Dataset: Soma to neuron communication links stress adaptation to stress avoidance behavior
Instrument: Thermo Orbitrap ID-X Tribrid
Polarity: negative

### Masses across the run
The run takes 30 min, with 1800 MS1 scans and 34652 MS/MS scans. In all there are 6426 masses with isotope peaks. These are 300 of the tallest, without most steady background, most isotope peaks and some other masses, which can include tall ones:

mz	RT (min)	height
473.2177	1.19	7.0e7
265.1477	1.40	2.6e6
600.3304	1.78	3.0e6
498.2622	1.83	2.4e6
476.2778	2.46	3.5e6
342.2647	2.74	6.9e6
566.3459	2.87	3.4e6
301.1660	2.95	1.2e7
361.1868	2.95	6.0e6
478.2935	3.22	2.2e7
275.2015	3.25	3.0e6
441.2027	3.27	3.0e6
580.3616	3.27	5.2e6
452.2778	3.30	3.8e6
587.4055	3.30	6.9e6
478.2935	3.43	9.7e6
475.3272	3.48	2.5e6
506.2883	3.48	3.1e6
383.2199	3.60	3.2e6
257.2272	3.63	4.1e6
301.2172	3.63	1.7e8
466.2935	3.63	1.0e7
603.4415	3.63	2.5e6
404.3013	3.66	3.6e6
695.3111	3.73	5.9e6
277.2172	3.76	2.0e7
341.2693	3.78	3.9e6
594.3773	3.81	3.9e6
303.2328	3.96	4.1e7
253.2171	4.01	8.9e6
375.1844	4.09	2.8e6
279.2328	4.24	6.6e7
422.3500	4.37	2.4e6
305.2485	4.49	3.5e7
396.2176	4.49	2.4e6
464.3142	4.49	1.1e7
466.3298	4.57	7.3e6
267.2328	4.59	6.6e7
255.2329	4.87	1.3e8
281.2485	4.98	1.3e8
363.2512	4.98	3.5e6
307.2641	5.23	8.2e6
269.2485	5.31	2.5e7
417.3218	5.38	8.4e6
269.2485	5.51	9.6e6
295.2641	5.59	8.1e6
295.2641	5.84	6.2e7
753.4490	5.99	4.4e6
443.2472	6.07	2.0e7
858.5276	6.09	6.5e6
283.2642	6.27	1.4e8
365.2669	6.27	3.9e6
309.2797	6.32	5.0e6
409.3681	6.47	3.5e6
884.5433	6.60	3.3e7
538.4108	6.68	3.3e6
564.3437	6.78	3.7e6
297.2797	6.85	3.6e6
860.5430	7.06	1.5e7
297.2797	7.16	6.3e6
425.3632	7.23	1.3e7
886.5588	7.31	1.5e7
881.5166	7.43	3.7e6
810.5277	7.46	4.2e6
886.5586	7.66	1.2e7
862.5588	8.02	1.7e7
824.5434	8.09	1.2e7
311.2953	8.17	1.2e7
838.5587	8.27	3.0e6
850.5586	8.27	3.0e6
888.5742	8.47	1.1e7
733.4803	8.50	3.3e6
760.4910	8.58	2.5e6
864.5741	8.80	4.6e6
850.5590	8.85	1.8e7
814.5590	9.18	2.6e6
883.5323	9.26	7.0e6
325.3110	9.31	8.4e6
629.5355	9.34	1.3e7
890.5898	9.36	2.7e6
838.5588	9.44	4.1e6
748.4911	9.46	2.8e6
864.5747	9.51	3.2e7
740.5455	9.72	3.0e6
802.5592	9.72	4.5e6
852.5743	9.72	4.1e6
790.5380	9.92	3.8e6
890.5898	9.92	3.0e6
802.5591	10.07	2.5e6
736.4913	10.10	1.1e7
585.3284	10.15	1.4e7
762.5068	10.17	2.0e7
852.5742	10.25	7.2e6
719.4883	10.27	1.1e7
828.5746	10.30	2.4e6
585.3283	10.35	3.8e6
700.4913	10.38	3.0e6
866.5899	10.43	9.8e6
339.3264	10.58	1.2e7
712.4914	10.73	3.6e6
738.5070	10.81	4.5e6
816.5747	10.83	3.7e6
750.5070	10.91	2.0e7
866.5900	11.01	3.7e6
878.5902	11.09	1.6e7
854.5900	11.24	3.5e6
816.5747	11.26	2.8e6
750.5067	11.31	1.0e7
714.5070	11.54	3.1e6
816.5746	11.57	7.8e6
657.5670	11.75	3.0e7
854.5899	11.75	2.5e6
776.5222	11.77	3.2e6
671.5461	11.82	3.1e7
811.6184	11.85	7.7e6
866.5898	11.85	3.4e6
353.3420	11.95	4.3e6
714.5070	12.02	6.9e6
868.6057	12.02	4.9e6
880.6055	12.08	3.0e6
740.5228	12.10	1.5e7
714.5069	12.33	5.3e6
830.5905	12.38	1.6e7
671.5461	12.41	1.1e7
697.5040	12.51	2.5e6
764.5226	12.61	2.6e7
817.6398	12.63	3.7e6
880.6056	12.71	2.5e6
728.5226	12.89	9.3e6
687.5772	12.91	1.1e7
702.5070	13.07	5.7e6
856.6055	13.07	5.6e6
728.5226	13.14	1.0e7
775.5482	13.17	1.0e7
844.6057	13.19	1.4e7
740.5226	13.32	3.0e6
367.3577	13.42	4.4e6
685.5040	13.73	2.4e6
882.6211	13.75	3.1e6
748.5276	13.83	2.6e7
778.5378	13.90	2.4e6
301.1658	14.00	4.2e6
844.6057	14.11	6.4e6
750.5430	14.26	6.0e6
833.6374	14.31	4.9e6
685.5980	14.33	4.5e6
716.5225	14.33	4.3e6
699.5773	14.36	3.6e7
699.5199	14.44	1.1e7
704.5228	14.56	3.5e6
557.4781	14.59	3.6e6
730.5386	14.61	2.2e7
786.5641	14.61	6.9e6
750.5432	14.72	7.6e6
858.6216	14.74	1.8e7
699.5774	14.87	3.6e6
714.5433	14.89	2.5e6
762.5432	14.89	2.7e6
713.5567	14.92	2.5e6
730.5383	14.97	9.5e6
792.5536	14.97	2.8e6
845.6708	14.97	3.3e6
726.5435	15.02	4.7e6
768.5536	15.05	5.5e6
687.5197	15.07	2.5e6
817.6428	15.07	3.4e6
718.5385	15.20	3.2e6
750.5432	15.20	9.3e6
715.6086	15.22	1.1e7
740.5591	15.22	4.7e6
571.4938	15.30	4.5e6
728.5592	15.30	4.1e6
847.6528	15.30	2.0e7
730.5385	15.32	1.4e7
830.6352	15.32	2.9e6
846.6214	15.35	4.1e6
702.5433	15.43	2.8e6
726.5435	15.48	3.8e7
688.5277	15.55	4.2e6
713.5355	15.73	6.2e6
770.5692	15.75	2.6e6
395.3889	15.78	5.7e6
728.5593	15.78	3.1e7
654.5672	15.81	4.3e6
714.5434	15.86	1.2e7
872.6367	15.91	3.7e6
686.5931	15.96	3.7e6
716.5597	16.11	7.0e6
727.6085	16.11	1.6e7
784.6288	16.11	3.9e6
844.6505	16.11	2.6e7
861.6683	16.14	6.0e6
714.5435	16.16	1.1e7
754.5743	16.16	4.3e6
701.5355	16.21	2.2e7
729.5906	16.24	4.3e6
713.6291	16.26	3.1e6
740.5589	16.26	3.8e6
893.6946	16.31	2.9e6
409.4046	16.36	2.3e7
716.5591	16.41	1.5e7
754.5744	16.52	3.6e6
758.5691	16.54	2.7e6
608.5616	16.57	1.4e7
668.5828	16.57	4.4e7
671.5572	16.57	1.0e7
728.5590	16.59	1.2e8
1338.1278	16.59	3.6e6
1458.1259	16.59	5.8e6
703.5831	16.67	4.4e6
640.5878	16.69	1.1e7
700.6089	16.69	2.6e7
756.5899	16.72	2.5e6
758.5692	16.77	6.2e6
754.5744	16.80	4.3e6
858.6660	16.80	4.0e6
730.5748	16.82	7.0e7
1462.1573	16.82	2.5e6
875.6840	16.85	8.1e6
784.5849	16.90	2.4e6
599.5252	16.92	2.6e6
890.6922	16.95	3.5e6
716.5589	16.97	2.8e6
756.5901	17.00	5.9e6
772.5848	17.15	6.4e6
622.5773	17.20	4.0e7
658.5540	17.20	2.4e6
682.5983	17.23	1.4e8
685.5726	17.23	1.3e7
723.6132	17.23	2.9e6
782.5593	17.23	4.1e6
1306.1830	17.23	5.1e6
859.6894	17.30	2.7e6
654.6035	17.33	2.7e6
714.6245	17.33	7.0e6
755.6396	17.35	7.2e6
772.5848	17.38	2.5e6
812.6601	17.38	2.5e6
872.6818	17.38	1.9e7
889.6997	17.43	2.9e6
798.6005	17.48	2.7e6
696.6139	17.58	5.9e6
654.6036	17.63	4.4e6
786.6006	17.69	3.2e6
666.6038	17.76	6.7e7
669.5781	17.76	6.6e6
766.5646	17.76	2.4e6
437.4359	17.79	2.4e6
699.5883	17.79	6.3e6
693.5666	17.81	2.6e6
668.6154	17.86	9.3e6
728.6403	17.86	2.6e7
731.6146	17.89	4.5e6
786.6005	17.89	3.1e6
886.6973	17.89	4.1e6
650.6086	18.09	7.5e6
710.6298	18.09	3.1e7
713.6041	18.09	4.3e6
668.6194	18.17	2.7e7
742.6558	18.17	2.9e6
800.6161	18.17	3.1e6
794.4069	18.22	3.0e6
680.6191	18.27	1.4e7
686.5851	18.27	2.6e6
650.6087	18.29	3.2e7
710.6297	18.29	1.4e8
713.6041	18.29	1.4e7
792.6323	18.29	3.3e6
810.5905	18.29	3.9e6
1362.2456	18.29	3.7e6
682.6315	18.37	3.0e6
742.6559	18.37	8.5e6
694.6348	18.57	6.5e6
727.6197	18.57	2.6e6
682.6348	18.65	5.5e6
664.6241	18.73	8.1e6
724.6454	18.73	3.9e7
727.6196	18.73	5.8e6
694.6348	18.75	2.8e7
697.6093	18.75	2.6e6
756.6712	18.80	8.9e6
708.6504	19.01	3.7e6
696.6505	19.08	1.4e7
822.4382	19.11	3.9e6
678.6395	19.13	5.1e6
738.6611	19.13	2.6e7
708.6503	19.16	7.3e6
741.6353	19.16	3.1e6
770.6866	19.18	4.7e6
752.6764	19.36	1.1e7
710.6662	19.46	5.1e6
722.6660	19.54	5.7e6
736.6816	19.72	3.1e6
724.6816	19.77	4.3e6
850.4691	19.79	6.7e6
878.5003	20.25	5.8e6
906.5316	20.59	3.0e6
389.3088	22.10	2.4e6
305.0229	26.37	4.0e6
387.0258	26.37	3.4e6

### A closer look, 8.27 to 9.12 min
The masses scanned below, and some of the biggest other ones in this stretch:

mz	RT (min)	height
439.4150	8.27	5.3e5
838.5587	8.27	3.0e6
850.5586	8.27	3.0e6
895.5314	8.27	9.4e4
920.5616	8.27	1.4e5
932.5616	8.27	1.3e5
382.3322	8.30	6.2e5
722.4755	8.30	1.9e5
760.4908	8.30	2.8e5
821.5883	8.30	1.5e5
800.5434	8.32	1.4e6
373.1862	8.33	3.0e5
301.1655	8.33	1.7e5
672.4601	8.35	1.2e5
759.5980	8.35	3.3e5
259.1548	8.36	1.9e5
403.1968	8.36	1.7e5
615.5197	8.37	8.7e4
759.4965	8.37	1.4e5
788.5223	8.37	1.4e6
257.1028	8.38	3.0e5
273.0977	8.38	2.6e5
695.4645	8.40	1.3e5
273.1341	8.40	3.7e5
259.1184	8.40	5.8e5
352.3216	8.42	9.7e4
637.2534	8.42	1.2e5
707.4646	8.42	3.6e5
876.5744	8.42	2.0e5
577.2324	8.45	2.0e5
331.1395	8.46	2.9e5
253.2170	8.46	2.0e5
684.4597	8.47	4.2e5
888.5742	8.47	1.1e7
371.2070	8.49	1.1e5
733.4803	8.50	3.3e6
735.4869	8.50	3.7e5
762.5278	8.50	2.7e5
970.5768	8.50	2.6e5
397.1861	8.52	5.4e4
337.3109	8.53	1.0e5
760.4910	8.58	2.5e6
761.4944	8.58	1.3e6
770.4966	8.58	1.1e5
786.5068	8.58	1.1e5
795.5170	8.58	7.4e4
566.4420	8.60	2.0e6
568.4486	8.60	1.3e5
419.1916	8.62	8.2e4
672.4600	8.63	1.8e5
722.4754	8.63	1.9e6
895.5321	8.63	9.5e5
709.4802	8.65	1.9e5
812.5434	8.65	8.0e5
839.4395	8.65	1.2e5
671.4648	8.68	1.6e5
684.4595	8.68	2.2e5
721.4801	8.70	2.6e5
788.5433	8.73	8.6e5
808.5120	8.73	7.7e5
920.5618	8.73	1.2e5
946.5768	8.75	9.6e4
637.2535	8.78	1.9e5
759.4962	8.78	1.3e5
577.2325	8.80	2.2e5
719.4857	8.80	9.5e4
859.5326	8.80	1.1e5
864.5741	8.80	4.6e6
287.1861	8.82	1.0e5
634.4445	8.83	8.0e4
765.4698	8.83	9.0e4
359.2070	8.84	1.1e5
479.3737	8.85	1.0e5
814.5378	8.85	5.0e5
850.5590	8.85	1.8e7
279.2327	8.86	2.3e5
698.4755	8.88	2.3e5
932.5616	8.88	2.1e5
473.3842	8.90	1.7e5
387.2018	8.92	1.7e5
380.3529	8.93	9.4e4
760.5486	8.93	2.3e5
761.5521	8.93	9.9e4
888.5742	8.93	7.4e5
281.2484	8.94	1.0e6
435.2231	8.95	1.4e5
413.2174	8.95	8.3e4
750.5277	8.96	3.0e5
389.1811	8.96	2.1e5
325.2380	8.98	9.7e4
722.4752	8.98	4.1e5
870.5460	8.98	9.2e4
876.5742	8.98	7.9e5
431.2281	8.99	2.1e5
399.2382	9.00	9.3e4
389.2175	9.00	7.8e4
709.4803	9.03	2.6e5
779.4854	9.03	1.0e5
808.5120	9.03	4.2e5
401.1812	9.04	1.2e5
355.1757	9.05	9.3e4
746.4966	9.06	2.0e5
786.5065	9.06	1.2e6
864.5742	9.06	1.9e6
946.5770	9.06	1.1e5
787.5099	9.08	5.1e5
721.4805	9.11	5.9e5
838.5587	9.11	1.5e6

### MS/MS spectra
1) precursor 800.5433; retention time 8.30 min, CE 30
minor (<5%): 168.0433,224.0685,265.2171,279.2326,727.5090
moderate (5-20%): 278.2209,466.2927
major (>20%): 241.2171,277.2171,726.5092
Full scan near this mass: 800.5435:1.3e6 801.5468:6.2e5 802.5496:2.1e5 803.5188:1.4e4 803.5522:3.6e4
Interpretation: PC 15:0_18:3, C41H76NO8P, [M+CH3COO]-; phosphatidylcholine by its class-specific fragments.
Peak assignments:
- 726.5092 = C40H73NO8P-
- 466.2927 = C22H45NO7P-
- 279.2326 = C18H31O2-
- 277.2171 = C18H29O2-
- 265.2171 = C17H29O2-
- 241.2171 = C15H29O2-

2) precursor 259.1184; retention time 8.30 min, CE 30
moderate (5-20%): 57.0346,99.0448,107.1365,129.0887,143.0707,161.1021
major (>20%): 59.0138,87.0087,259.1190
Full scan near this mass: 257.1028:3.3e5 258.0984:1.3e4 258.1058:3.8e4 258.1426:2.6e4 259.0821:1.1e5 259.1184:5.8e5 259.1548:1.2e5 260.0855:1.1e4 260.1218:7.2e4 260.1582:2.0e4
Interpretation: Ion formula C12H19O6-; adduct and structure open. Estimated probability 1.00.
Peak assignments:
- 259.1190 = precursor
- 143.0707 = C7H11O3-
- 99.0448 = C5H7O2-
- 87.0087 = C3H3O3-
- 59.0138 = C2H3O2-
- 57.0346 = C3H5O-

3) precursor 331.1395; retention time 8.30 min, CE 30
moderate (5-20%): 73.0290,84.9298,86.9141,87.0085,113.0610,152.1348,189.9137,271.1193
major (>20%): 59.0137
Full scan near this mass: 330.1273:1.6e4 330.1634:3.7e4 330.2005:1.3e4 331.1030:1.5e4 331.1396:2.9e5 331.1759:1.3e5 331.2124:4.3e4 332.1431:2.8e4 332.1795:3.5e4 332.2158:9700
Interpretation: Ion formula C15H23O8-; adduct and structure open. Estimated probability 0.99.
Peak assignments:
- 271.1193 = C13H19O6-
- 113.0610 = C6H9O2-
- 87.0085 = C3H3O3-
- 73.0290 = C3H5O2-
- 59.0137 = C2H3O2-

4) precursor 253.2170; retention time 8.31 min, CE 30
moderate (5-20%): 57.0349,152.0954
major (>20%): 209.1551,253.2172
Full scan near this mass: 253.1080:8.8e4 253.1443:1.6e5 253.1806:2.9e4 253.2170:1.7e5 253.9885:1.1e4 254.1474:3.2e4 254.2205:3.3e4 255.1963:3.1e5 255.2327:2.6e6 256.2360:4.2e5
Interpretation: Ion formula C16H29O2-; adduct and structure open. May be an in-source fragment. Estimated probability 1.00.
Peak assignments:
- 253.2172 = precursor
- 209.1551 = C13H21O2-
- 57.0349 = C3H5O-

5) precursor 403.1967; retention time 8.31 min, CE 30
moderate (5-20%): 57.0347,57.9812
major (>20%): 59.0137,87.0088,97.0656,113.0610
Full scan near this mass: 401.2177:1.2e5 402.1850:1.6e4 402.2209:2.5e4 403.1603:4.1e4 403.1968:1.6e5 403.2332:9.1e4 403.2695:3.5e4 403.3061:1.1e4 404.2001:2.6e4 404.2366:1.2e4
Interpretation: Ion formula C19H31O9-; adduct and structure open. Estimated probability 0.99.
Peak assignments:
- 113.0610 = C6H9O2-
- 97.0656 = C6H9O-
- 87.0088 = C3H3O3-
- 59.0137 = C2H3O2-
- 57.0347 = C3H5O-

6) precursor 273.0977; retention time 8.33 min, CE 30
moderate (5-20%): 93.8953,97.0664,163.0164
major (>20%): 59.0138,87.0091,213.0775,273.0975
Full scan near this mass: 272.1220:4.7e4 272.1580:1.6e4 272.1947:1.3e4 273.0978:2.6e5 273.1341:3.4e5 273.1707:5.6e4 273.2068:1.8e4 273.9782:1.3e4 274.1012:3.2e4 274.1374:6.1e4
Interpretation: Ion formula C12H17O7-; adduct and structure open. Estimated probability 0.99.
Peak assignments:
- 273.0975 = precursor
- 213.0775 = C10H13O5-
- 97.0664 = C6H9O-
- 87.0091 = C3H3O3-
- 59.0138 = C2H3O2-

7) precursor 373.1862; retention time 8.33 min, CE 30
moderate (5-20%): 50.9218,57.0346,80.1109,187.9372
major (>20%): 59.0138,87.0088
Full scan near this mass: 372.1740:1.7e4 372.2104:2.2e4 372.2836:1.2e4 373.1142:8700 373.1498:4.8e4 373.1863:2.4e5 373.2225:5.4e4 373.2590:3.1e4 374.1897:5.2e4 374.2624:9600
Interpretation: Ion formula C18H29O8-; adduct and structure open. Estimated probability 0.98.
Peak assignments:
- 87.0088 = C3H3O3-
- 59.0138 = C2H3O2-
- 57.0346 = C3H5O-

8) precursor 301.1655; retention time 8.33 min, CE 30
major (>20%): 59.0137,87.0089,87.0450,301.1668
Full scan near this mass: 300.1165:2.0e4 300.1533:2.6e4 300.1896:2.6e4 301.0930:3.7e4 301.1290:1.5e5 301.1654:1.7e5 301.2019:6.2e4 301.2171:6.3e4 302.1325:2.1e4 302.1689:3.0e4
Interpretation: Ion formula C15H25O6-; adduct and structure open. Estimated probability 0.99.
Peak assignments:
- 301.1668 = precursor
- 87.0450 = C4H7O2-
- 87.0089 = C3H3O3-
- 59.0137 = C2H3O2-

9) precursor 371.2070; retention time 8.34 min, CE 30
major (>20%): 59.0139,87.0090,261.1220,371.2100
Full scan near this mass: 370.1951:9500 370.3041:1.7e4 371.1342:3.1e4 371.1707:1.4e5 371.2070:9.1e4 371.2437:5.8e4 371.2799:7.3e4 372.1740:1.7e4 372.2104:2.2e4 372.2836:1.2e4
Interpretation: Ion formula C19H31O7-; adduct and structure open. Estimated probability 0.96.
Peak assignments:
- 371.2100 = precursor
- 87.0090 = C3H3O3-
- 59.0139 = C2H3O2-

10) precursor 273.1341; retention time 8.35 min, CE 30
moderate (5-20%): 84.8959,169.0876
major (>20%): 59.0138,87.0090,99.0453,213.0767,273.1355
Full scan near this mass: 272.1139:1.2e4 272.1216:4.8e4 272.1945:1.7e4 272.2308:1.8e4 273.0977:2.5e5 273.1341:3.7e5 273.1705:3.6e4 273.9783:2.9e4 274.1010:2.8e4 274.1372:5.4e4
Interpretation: Ion formula C13H21O6-; adduct and structure open. Estimated probability 1.00.
Peak assignments:
- 273.1355 = precursor
- 213.0767 = C10H13O5-
- 169.0876 = C9H13O3-
- 99.0453 = C5H7O2-
- 87.0090 = C3H3O3-
- 59.0138 = C2H3O2-

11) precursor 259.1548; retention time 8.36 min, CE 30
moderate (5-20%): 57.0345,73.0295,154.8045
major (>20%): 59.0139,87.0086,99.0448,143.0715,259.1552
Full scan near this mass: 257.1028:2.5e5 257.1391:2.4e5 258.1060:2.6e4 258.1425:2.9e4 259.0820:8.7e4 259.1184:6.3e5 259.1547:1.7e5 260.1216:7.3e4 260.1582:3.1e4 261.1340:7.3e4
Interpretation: Ion formula C13H23O5-; adduct and structure open. Estimated probability 1.00.
Peak assignments:
- 259.1552 = precursor
- 143.0715 = C7H11O3-
- 99.0448 = C5H7O2-
- 87.0086 = C3H3O3-
- 73.0295 = C3H5O2-
- 59.0139 = C2H3O2-
- 57.0345 = C3H5O-

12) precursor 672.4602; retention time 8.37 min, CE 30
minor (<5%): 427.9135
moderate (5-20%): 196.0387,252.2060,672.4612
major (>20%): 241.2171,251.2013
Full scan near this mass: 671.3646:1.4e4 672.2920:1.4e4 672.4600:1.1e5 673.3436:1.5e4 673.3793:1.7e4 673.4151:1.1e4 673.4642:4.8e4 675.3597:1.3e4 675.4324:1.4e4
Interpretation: phosphatidylethanolamine; PE 15:0_16:2; C36H68NO8P; [M-H]-.
Peak assignments:
- 672.4612 = precursor
- 251.2013 = C16H27O2-
- 241.2171 = C15H29O2-
- 196.0387 = C5H11NO5P-

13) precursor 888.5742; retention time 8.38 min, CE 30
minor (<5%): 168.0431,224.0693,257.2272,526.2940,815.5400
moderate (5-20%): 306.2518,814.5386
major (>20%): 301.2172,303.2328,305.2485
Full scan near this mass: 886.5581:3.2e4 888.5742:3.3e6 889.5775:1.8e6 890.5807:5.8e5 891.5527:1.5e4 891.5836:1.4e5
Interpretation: Fragments are those of a phosphatidylcholine. Mass fits PC 40:8, C48H80NO8P, as [M+CH3COO]-. Only the total of carbons and double bonds is known.
Peak assignments:
- 814.5386 = C47H77NO8P-
- 526.2940 = C27H45NO7P-
- 305.2485 = C20H33O2-
- 303.2328 = C20H31O2-
- 301.2172 = C20H29O2-
- 257.2272 = C19H29-
- 168.0431 = C4H11NO4P-

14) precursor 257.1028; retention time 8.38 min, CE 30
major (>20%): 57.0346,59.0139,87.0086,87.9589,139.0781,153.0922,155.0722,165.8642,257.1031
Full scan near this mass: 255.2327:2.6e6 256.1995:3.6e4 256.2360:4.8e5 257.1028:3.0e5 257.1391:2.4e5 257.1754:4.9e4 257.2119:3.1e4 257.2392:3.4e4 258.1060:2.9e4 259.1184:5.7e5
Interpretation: Ion formula C12H17O6-; adduct and structure open. Estimated probability 0.99.
Peak assignments:
- 257.1031 = precursor
- 155.0722 = C8H11O3-
- 153.0922 = C9H13O2-
- 87.0086 = C3H3O3-
- 59.0139 = C2H3O2-
- 57.0346 = C3H5O-

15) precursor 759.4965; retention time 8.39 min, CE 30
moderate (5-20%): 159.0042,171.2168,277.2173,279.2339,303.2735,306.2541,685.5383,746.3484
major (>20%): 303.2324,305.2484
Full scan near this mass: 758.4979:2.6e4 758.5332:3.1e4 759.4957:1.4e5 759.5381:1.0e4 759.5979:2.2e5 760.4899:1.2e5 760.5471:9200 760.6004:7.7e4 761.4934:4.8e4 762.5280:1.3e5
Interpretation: Ion C44H72O8P-, likely [M-H]- of C44H73O8P; structure open. Estimated probability 0.98. Likely class: Glycerophospholipids.
Peak assignments:
- 305.2484 = C20H33O2-
- 303.2324 = C20H31O2-
- 277.2173 = C18H29O2-
Structure candidates for C44H73O8P [M-H]-, most likely first:
- CCC=CCC=CCC=CCC=CCCCCCCC(=O)OC(COC(=O)CCCCCCCCCC=CCC=CCC=CCC)COP(=O)(O)OC: 0.49
- other: 0.51

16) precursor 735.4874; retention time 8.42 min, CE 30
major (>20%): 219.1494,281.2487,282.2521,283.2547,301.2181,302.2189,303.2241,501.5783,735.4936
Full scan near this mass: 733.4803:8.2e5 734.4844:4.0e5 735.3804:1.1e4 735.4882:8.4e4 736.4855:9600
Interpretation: Tentative composition C42H70O8P-. The selected precursor is its M+2 isotope peak.

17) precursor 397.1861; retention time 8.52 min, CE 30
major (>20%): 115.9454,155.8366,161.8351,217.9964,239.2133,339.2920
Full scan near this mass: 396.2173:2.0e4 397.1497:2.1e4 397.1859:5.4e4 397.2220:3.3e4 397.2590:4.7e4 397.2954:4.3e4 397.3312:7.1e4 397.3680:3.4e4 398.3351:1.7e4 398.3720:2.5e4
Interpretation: Tentative composition C20H29O8-. Another ion of the same compound would help confirm this. Some main peaks are unassigned, so the spectrum may be mixed. The spectrum may be mixed.

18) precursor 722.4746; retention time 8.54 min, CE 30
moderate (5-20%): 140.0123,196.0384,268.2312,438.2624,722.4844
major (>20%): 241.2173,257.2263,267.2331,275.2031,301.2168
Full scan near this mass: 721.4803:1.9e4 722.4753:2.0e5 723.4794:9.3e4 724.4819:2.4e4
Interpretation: Lipid: PE 35:5 (C40H70NO8P, [M-H]-).
Peak assignments:
- 722.4844 = precursor
- 438.2624 = C20H41NO7P-
- 301.2168 = C20H29O2-
- 267.2331 = C17H31O2-
- 241.2173 = C15H29O2-
- 196.0384 = C5H11NO5P-
- 140.0123 = C2H7NO4P-

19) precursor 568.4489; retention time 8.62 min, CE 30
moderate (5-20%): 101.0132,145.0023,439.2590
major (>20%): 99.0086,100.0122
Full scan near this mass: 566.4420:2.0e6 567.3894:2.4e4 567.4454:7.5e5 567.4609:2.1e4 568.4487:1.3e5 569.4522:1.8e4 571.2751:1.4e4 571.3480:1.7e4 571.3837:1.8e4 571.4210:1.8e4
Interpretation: Ranked ion formulas (unconfirmed): C33H63NO4P-, score 0.22.

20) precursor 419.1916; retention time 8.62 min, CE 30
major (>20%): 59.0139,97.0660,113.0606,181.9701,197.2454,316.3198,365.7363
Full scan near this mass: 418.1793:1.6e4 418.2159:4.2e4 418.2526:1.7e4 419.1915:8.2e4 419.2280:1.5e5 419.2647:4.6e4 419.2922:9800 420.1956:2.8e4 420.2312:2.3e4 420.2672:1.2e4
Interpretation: Ion formula C19H31O10-; adduct and structure open. This scan alone may not settle the call. Estimated probability 0.92. The spectrum may be mixed.
Peak assignments:
- 113.0606 = C6H9O2-
- 97.0660 = C6H9O-
- 59.0139 = C2H3O2-

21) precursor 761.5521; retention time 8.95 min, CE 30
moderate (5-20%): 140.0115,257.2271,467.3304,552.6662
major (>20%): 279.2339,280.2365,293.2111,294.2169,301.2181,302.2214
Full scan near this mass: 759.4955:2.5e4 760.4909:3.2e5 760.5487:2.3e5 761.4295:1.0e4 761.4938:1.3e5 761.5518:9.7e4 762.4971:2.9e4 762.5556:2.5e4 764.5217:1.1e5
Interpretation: Tentative composition C41H79NO9P-. The selected precursor is its M+1 isotope peak. The spectrum may be mixed.

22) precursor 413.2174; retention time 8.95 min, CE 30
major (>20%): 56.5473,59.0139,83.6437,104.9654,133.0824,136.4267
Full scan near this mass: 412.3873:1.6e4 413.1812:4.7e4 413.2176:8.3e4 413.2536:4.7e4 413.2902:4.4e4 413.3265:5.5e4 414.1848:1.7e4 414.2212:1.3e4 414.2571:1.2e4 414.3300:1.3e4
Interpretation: Tentative composition C21H33O8-. This scan alone may not settle the call. Some main peaks are unassigned, so the spectrum may be mixed. The spectrum may be mixed.

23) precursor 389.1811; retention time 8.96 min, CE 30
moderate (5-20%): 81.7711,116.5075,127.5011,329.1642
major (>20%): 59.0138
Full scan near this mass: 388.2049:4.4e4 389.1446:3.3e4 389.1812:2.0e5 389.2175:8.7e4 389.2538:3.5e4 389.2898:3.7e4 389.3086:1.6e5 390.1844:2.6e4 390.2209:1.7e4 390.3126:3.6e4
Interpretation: Ion formula C18H29O9-; adduct and structure open. Estimated probability 0.97. The spectrum may be mixed.
Peak assignments:
- 59.0138 = C2H3O2-

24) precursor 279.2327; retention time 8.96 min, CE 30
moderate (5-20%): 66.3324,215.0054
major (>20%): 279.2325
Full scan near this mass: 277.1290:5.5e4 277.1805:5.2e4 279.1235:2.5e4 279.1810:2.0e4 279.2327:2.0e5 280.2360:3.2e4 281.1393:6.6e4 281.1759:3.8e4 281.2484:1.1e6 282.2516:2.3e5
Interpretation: Ion formula C18H31O2-; adduct and structure open. This scan alone may not settle the call.

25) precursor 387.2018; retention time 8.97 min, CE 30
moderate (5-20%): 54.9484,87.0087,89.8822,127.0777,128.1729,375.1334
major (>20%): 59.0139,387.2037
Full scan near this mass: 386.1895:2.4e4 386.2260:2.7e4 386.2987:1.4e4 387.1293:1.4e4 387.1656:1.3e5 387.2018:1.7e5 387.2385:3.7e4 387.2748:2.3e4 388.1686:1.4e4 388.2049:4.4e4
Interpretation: Tentative composition C19H31O8-. Estimated probability 0.65. The spectrum may be mixed.
Peak assignments:
- 387.2037 = precursor
- 87.0087 = C3H3O3-
- 59.0139 = C2H3O2-

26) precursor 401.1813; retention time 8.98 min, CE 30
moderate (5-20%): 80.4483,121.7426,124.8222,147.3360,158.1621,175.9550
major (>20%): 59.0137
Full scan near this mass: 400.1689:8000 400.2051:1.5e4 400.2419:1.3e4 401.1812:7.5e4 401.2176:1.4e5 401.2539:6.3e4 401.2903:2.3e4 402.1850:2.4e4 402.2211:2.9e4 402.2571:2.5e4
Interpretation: Tentative composition C19H29O9-. This scan alone may not settle the call. Estimated probability 0.89. The spectrum may be mixed.
Peak assignments:
- 59.0137 = C2H3O2-

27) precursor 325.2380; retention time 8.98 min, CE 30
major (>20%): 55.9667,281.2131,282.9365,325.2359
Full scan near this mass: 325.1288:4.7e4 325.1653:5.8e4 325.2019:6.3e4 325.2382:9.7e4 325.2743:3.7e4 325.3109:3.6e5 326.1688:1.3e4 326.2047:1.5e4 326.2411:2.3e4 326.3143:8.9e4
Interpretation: Tentative composition C19H33O4-. The spectrum may be mixed.

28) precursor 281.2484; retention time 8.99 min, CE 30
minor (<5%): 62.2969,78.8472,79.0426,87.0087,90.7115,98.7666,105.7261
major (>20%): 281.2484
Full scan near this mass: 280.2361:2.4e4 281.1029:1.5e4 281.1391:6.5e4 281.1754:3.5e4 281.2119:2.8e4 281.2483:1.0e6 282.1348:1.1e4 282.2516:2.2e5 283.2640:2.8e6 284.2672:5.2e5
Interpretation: Tentative composition C18H33O2-. Another ion of the same compound would help confirm this.

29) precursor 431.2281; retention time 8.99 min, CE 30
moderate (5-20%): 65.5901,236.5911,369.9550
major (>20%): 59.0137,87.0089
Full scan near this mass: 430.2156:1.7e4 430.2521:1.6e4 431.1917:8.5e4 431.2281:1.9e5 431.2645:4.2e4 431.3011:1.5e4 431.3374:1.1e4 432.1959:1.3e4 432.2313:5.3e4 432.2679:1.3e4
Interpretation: Tentative composition C21H35O9-. Estimated probability 0.72.
Peak assignments:
- 87.0089 = C3H3O3-
- 59.0137 = C2H3O2-

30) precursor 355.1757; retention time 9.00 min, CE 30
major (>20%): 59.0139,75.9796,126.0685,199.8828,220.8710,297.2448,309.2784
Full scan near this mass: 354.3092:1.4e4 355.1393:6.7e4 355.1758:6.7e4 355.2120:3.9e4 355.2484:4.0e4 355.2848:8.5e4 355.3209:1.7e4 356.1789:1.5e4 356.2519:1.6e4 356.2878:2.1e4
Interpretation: Tentative composition C18H27O7-. This scan alone may not settle the call. The spectrum may be mixed.

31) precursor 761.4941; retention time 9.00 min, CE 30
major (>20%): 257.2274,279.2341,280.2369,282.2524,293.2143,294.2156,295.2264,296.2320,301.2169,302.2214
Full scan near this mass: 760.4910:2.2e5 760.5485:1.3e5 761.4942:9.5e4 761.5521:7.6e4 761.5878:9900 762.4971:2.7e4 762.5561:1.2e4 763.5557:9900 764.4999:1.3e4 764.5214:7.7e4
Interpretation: Ion formula C43H71NO8P-; adduct and structure open. The selected precursor is its M+1 isotope peak.

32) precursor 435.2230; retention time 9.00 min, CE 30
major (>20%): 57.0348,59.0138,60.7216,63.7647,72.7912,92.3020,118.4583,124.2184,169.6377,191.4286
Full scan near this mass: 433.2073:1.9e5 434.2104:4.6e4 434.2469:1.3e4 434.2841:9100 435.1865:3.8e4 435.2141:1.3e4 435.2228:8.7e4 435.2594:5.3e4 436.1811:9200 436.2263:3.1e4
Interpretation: Tentative composition C20H35O10-. This scan alone may not settle the call. Some main peaks are unassigned, so the spectrum may be mixed. The spectrum may be mixed.

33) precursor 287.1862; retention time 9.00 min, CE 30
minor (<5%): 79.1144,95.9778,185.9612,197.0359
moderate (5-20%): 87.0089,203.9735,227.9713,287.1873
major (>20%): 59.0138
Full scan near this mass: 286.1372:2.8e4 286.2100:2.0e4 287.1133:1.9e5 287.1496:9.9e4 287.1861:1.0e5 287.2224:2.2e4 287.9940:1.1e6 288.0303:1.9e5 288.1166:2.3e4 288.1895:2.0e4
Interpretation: Tentative composition C15H27O5-. Another ion of the same compound would help confirm this. Estimated probability 0.83. The spectrum may be mixed.
Peak assignments:
- 287.1873 = precursor
- 87.0089 = C3H3O3-
- 59.0138 = C2H3O2-

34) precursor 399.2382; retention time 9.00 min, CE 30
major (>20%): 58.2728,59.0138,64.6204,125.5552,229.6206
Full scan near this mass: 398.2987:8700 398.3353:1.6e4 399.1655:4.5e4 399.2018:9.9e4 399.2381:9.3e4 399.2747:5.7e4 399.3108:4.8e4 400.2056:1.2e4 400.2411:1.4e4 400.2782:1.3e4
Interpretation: Ion formula C21H35O7-; adduct and structure open. This scan alone may not settle the call. Some main peaks are unassigned, so the spectrum may be mixed. The spectrum may be mixed.

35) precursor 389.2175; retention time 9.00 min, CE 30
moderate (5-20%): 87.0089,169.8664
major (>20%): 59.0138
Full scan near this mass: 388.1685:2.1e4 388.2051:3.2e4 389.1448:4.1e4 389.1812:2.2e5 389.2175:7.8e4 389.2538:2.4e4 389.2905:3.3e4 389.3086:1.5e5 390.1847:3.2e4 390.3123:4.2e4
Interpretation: Tentative composition C19H33O8-. Estimated probability 0.66. The spectrum may be mixed.
Peak assignments:
- 87.0089 = C3H3O3-
- 59.0138 = C2H3O2-

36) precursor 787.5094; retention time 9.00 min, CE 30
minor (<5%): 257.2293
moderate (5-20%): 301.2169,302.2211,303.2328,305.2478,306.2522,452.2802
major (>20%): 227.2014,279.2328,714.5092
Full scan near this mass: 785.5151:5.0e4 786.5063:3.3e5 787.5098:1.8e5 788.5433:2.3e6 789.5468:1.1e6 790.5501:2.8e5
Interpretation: Lipid PE 40:8 (C45H74NO8P, [M-H]-); chains and positions are not fixed. The selected precursor is its M+1 isotope peak. Estimated probability 0.91.

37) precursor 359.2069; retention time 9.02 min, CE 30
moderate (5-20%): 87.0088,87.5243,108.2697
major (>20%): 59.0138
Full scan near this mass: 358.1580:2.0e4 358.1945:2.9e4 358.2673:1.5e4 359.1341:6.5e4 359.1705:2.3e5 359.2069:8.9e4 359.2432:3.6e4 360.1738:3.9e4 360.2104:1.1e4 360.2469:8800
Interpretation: Ion formula C18H31O7-; adduct and structure open. Estimated probability 0.98. The spectrum may be mixed.
Peak assignments:
- 87.0088 = C3H3O3-
- 59.0138 = C2H3O2-

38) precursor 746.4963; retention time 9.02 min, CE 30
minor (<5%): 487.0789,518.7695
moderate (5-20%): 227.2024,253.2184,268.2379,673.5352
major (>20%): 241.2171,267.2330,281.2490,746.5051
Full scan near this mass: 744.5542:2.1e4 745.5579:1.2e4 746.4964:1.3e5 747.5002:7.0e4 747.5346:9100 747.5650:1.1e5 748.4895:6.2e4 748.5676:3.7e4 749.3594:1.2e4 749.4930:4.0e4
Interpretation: Ion C39H73NO10P-, likely [M-H]- of C39H74NO10P; structure open. Estimated probability 0.84.
Peak assignments:
- 746.5051 = precursor
- 281.2490 = C18H33O2-
- 267.2330 = C17H31O2-
- 241.2171 = C15H29O2-
- 227.2024 = C14H27O2-

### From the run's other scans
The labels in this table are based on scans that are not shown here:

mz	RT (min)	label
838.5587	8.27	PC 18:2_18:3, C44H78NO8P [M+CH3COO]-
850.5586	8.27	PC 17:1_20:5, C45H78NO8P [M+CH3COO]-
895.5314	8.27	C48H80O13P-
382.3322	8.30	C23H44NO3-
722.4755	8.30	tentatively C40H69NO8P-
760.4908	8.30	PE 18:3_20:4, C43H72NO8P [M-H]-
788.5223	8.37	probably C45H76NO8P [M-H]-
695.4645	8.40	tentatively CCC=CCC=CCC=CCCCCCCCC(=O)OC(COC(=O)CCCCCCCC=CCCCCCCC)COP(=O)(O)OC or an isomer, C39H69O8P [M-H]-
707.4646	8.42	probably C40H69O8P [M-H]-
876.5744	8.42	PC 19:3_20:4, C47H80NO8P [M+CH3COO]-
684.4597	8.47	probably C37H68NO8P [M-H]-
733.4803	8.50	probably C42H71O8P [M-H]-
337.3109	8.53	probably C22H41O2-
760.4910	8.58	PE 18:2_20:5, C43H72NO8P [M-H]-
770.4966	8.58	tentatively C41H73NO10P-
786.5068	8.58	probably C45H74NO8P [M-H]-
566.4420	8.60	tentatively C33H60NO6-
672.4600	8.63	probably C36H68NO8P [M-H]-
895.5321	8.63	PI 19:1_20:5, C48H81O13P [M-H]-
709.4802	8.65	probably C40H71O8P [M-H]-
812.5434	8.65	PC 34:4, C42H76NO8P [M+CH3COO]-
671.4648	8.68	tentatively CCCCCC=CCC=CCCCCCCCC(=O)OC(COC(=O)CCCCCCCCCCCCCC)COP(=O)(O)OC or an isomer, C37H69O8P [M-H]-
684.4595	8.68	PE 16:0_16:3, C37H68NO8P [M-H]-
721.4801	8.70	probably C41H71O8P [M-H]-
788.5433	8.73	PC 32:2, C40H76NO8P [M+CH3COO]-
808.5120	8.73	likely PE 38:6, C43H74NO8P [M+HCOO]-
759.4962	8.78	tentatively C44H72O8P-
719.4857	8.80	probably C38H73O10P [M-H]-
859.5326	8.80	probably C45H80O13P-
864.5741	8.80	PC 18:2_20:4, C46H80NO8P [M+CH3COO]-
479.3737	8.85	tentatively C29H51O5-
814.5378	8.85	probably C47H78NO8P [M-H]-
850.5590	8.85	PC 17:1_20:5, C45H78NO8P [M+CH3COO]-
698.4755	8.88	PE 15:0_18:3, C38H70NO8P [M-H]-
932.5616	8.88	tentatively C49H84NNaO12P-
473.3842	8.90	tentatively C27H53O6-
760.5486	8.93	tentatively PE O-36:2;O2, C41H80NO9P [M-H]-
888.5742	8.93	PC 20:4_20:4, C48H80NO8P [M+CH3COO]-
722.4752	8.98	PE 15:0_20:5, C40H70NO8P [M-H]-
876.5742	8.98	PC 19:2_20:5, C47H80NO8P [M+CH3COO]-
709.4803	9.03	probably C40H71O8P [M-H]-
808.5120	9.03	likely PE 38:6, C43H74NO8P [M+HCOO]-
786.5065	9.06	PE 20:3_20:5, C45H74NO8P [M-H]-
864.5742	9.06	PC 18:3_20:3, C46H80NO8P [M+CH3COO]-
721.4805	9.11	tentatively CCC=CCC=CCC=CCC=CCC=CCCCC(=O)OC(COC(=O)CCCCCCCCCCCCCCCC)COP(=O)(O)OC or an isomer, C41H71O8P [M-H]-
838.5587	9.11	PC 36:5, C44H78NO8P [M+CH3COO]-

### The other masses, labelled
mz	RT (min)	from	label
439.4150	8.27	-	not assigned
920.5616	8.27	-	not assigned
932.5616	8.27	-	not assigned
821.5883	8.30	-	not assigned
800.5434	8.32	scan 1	PC 15:0_18:3, C41H76NO8P [M+CH3COO]-
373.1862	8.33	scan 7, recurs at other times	C18H29O8- (perhaps background, or a peak's tail)
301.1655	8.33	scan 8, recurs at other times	C15H25O6- (perhaps background, or a peak's tail)
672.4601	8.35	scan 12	PE 15:0_16:2, C36H68NO8P [M-H]-
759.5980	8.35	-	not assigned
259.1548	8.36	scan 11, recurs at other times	C13H23O5- (perhaps background, or a peak's tail)
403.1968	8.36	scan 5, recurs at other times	C19H31O9- (perhaps background, or a peak's tail)
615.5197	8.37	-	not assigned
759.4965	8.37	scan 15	probably C44H73O8P [M-H]-
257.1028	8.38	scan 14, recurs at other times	C12H17O6- (perhaps background, or a peak's tail)
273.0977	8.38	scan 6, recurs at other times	C12H17O7- (perhaps background, or a peak's tail)
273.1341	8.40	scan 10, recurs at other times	C13H21O6- (perhaps background, or a peak's tail)
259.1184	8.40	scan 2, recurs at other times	C12H19O6- (perhaps background, or a peak's tail)
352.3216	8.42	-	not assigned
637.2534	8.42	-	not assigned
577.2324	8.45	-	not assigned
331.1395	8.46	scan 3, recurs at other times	C15H23O8- (perhaps background, or a peak's tail)
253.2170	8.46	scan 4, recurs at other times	C16H29O2- (perhaps background, or a peak's tail)
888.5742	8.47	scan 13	PC 40:8, C48H80NO8P [M+CH3COO]-
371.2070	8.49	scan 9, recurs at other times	C19H31O7- (perhaps background, or a peak's tail)
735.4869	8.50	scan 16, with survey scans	probably an isotope peak of 733.4803
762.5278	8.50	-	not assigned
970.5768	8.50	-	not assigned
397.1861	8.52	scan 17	tentatively C20H29O8- (the spectrum may be mixed)
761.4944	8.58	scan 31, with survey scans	probably an isotope peak of 760.4910
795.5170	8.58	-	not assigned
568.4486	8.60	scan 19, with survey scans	probably an isotope peak of 566.4420
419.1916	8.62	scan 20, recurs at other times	probably C19H31O10- (the spectrum may be mixed) (perhaps background, or a peak's tail)
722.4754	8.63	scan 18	PE 35:5, C40H70NO8P [M-H]-
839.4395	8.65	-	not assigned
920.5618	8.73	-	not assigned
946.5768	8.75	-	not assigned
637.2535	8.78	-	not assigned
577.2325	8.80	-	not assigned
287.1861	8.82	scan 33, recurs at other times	tentatively C15H27O5- (the spectrum may be mixed) (perhaps background, or a peak's tail)
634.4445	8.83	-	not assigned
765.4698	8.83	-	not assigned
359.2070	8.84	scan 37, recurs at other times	C18H31O7- (the spectrum may be mixed) (perhaps background, or a peak's tail)
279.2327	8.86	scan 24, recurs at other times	probably C18H31O2- (perhaps background, or a peak's tail)
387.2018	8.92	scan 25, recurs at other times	tentatively C19H31O8- (the spectrum may be mixed) (perhaps background, or a peak's tail)
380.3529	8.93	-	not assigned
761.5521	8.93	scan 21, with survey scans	probably an isotope peak of 760.5486
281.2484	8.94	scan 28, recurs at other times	tentatively C18H33O2- (perhaps background, or a peak's tail)
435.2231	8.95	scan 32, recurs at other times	tentatively C20H35O10- (the spectrum may be mixed) (perhaps background, or a peak's tail)
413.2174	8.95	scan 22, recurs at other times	tentatively C21H33O8- (the spectrum may be mixed) (perhaps background, or a peak's tail)
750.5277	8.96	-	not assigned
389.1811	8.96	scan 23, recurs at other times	C18H29O9- (the spectrum may be mixed) (perhaps background, or a peak's tail)
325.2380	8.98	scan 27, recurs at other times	tentatively C19H33O4- (the spectrum may be mixed) (perhaps background, or a peak's tail)
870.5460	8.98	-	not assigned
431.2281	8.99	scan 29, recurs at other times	tentatively C21H35O9- (perhaps background, or a peak's tail)
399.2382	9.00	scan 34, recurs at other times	probably C21H35O7- (the spectrum may be mixed) (perhaps background, or a peak's tail)
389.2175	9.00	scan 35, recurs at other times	tentatively C19H33O8- (the spectrum may be mixed) (perhaps background, or a peak's tail)
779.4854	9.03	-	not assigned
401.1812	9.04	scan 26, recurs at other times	tentatively C19H29O9- (the spectrum may be mixed) (perhaps background, or a peak's tail)
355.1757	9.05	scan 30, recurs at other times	tentatively C18H27O7- (the spectrum may be mixed) (perhaps background, or a peak's tail)
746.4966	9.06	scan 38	probably C39H74NO10P [M-H]-
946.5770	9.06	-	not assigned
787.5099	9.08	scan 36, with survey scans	probably an isotope peak of 786.5065